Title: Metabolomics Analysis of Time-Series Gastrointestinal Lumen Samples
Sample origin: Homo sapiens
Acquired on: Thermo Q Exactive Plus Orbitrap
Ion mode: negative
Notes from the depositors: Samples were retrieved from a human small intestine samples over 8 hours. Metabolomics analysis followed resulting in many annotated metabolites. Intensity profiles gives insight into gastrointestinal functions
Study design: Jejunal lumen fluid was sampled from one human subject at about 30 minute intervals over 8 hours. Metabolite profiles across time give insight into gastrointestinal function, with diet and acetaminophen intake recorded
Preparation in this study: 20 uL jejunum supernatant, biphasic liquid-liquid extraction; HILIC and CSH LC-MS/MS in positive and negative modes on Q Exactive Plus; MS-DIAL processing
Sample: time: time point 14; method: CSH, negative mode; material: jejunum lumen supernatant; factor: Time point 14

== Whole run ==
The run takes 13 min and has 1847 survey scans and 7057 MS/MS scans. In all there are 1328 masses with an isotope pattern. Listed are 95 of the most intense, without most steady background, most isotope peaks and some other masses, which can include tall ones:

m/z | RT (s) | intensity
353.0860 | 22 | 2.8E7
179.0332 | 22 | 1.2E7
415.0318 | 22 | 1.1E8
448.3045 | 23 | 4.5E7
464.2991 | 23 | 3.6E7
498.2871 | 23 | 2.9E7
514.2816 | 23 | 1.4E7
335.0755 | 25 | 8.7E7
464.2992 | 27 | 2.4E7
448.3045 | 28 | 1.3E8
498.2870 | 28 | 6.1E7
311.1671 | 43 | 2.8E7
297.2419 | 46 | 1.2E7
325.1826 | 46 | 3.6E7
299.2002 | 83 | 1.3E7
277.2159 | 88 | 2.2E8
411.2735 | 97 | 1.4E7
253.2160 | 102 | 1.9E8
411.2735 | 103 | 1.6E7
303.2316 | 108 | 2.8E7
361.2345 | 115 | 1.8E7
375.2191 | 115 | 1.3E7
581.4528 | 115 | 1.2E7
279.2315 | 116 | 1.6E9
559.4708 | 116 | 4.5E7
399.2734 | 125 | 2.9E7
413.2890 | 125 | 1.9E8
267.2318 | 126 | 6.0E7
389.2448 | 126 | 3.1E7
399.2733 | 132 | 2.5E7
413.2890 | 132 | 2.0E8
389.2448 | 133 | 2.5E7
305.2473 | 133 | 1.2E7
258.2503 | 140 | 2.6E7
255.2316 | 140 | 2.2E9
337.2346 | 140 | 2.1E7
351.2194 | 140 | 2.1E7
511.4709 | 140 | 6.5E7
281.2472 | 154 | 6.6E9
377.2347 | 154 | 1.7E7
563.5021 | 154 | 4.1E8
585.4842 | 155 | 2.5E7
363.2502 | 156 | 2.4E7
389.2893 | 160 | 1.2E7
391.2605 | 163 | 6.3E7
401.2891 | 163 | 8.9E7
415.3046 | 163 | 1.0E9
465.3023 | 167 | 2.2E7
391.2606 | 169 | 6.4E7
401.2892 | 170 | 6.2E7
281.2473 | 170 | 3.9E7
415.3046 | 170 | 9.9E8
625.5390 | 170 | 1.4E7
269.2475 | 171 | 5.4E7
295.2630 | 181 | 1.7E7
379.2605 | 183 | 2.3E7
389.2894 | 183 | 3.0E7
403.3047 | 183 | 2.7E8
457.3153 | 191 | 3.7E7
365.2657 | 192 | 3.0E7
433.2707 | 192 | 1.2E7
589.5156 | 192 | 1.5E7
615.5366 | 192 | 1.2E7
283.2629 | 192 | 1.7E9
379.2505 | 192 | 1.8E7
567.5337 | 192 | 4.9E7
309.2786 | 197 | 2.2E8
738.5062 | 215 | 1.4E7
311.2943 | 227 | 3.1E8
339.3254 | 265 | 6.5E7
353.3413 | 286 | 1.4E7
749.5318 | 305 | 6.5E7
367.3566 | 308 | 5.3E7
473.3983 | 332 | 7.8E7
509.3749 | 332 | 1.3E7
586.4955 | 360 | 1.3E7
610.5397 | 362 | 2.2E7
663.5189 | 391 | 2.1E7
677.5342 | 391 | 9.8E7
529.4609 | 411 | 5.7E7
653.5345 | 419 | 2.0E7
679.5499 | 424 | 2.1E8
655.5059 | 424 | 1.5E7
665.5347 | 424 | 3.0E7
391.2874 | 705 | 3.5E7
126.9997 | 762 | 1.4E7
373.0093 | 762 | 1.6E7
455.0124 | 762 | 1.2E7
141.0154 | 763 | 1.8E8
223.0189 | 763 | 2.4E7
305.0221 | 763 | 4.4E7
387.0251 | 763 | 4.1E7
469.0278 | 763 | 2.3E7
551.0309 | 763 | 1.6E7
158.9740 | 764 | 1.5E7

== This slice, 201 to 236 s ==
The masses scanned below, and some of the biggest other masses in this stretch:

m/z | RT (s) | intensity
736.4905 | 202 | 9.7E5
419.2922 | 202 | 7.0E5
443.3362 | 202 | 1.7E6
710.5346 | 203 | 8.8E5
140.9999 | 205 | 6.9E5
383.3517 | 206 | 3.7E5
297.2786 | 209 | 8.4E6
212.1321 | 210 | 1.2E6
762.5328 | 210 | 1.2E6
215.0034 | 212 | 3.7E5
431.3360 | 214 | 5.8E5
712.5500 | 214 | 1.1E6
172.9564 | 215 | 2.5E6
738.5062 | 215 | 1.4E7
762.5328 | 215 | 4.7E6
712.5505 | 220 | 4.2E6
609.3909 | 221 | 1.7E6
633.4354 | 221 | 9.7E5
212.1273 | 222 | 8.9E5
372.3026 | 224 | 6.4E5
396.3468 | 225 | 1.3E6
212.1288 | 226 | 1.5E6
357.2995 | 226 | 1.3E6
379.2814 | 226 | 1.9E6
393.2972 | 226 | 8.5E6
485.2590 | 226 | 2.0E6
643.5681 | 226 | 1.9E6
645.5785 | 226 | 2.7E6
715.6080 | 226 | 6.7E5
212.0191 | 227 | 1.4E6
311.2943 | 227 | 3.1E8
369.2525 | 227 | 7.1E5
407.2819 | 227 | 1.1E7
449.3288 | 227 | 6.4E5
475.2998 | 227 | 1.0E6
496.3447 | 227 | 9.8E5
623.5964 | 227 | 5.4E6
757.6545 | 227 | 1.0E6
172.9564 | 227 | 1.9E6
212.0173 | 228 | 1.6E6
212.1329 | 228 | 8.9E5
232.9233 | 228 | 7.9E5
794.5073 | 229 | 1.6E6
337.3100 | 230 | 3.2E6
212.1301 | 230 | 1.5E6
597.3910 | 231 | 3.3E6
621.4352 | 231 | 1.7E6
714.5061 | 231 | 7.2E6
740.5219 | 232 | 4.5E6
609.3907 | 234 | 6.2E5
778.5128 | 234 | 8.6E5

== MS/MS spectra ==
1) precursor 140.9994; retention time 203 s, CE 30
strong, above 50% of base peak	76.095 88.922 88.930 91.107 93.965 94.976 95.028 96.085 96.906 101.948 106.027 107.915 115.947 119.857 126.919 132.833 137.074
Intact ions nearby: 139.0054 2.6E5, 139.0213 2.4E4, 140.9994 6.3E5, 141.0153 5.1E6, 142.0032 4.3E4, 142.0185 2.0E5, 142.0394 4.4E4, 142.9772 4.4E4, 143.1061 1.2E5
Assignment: Likely inorganic or metal-containing ion. Estimated probability 0.65. The spectrum may be mixed.

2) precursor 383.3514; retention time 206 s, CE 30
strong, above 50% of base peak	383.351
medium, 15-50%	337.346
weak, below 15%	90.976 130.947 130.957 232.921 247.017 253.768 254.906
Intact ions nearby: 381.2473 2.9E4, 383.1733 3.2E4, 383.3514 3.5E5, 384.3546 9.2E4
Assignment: Ion formula C24H47O3-; adduct and structure open. Estimated probability 1.00. Likely class: Fatty Acyls.
Annotated peaks:
- m/z 337.346 C23H45O- loss of CH2O2
- m/z 383.351 C24H47O3- (precursor)

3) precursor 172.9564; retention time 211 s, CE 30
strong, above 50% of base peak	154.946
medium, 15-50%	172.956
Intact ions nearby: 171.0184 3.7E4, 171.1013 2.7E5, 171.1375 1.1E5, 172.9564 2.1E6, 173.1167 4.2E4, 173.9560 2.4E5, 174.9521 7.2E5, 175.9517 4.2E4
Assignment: Tentative composition C7H3Cl2O-. May be an in-source fragment. Estimated probability 0.83.

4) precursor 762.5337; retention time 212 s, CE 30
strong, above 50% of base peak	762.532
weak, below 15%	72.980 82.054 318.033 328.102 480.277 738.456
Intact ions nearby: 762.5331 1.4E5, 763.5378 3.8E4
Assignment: Tentative composition C44H76NO7S-. This scan alone may not settle the call.

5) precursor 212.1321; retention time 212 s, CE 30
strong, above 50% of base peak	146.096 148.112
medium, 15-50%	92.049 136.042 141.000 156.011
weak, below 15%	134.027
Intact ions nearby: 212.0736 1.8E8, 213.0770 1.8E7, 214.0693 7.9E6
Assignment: No formula scored well. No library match. The spectrum may be mixed.

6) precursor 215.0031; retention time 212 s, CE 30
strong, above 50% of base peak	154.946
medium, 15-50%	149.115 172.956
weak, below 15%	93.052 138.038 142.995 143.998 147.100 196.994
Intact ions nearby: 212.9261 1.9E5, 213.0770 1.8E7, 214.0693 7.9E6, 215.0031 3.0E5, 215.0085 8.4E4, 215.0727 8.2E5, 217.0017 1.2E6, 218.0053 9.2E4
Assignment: Formula candidates: C8H8ClN2OS-, score 0.39; C10H9Cl2O-, score 0.38. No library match. The spectrum may be mixed.

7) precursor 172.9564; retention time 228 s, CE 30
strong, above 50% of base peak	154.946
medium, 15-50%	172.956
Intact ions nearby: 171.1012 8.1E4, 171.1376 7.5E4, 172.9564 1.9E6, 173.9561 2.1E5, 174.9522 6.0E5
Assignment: Tentative composition C7H3Cl2O-. May be an in-source fragment. Estimated probability 0.83.

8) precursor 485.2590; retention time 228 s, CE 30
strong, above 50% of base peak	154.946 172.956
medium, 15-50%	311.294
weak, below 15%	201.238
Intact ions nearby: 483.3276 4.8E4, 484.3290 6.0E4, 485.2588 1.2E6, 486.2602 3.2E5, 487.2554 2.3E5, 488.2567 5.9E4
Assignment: Formula candidates: C22H45O7S2-, score 0.11. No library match.

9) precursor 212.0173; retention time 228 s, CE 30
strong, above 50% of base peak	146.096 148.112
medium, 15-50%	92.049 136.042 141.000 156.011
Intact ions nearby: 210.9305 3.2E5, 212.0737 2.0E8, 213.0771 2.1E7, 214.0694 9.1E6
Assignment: No formula scored well. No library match. The spectrum may be mixed.

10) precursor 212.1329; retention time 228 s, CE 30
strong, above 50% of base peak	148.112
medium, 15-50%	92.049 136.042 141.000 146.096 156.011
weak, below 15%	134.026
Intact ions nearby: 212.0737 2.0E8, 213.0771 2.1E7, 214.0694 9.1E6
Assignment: No formula scored well. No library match. The spectrum may be mixed.

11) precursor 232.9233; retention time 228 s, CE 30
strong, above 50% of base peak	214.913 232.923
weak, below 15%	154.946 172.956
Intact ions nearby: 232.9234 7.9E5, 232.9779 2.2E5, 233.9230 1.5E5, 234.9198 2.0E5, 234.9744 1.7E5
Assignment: Likely inorganic or metal-containing ion. Estimated probability 0.80.

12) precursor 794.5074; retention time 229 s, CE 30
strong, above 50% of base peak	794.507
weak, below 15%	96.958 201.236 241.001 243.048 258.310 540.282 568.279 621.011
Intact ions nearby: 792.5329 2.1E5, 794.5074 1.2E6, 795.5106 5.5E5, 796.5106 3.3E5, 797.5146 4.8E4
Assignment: Likely formula C40H77NO12S ([M-H]-, ion C40H76NO12S-). Estimated probability 0.97. Likely class: Sphingolipids.
Annotated peaks:
- m/z 96.958 HO4S-
- m/z 241.001 C6H9O8S-
- m/z 243.048 C14H11O2S-
- m/z 540.282 C24H46NO10S-
- m/z 568.279 C25H46NO11S-
- m/z 794.507 C40H76NO12S- (precursor)

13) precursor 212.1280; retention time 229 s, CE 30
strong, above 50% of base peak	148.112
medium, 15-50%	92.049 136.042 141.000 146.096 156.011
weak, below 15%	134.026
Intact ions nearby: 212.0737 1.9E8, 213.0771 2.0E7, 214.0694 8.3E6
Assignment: Losses from the precursor: CH2O2 + H2O to 148.112. No formula scored well. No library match. The spectrum may be mixed.

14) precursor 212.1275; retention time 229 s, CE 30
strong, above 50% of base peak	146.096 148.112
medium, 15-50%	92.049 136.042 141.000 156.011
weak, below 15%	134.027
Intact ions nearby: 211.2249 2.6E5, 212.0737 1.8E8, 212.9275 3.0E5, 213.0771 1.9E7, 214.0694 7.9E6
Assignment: Losses from the precursor: CH2O2 + H2O to 148.112. No formula scored well. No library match. The spectrum may be mixed.

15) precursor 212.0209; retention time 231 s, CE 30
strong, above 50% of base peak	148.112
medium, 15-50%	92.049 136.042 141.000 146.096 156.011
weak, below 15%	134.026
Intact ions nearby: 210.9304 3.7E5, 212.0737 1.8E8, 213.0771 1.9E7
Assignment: No formula scored well. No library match. The spectrum may be mixed.

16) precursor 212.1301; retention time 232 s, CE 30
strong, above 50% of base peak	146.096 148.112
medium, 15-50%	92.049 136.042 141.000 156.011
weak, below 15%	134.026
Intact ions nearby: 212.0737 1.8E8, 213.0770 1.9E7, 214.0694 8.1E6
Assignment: No formula scored well. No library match. The spectrum may be mixed.

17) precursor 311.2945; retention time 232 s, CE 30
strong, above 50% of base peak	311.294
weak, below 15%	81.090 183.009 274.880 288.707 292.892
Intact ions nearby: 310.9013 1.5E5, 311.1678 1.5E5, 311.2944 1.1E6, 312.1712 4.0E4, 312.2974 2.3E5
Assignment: Likely formula C20H40O2 ([M-H]-, ion C20H39O2-).

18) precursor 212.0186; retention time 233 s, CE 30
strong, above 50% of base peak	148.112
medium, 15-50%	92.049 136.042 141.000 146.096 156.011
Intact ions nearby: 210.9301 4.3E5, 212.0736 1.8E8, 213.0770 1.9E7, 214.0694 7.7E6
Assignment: No formula scored well. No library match. The spectrum may be mixed.

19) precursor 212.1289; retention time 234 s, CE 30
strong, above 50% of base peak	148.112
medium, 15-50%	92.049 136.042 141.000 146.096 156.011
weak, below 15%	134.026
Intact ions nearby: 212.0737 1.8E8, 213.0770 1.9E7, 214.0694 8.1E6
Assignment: Losses from the precursor: CH2O2 + H2O to 148.112. No formula scored well. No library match.

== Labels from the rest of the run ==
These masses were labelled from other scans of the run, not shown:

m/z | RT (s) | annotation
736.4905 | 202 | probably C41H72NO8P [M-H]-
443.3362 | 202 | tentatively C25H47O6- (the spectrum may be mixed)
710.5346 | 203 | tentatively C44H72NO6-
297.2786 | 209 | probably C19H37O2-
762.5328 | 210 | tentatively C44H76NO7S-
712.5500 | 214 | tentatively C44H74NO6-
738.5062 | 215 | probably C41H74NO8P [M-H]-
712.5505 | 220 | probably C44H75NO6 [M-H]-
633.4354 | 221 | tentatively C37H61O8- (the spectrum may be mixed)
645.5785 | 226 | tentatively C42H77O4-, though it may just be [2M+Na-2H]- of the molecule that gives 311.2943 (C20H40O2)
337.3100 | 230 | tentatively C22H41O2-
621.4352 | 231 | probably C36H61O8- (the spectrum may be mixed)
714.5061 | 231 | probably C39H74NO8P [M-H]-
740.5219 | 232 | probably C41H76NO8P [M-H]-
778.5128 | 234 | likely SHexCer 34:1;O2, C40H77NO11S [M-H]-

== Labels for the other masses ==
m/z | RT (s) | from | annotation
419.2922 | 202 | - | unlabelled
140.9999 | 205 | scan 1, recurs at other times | probably an inorganic or metal-containing ion (perhaps background, or a peak's tail)
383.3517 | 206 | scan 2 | C24H47O3-
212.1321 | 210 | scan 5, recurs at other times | unlabelled (perhaps background, or a peak's tail)
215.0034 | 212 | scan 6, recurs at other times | unlabelled (perhaps background, or a peak's tail)
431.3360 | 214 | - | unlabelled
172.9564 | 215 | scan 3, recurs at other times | tentatively C7H3Cl2O- (perhaps background, or a peak's tail)
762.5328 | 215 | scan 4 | tentatively C44H76NO7S-
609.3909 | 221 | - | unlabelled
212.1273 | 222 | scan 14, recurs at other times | unlabelled (perhaps background, or a peak's tail)
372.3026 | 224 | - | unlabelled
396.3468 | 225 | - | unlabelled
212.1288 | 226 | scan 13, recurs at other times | unlabelled (perhaps background, or a peak's tail)
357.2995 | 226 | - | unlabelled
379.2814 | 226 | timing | probably [M-H+HCOONa]- of the molecule that gives 311.2943 (C20H40O2)
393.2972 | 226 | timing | probably [M-H+CH3COONa]- of the molecule that gives 311.2943 (C20H40O2)
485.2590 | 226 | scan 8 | unlabelled
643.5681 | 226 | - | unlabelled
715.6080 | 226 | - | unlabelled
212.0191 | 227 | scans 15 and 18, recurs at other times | unlabelled (perhaps background, or a peak's tail)
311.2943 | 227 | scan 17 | probably C20H40O2 [M-H]-
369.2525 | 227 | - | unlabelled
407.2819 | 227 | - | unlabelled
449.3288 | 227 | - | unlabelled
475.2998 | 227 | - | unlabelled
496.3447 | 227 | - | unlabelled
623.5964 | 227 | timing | probably [2M-H]- of the molecule that gives 311.2943 (C20H40O2)
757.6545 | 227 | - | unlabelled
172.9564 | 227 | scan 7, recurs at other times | tentatively C7H3Cl2O- (perhaps background, or a peak's tail)
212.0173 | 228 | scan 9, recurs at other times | unlabelled (perhaps background, or a peak's tail)
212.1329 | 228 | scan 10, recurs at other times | unlabelled (perhaps background, or a peak's tail)
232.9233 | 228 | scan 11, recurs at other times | probably an inorganic or metal-containing ion (perhaps background, or a peak's tail)
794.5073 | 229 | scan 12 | probably C40H77NO12S [M-H]-
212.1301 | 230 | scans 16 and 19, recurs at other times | unlabelled (perhaps background, or a peak's tail)
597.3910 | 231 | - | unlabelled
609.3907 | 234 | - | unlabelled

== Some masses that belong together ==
- At 227 s, 4 masses probably come from one molecule, C20H40O2: 311.2943 [M-H]-, 379.2814 [M-H+HCOONa]-, 393.2972 [M-H+CH3COONa]- and 623.5964 [2M-H]-.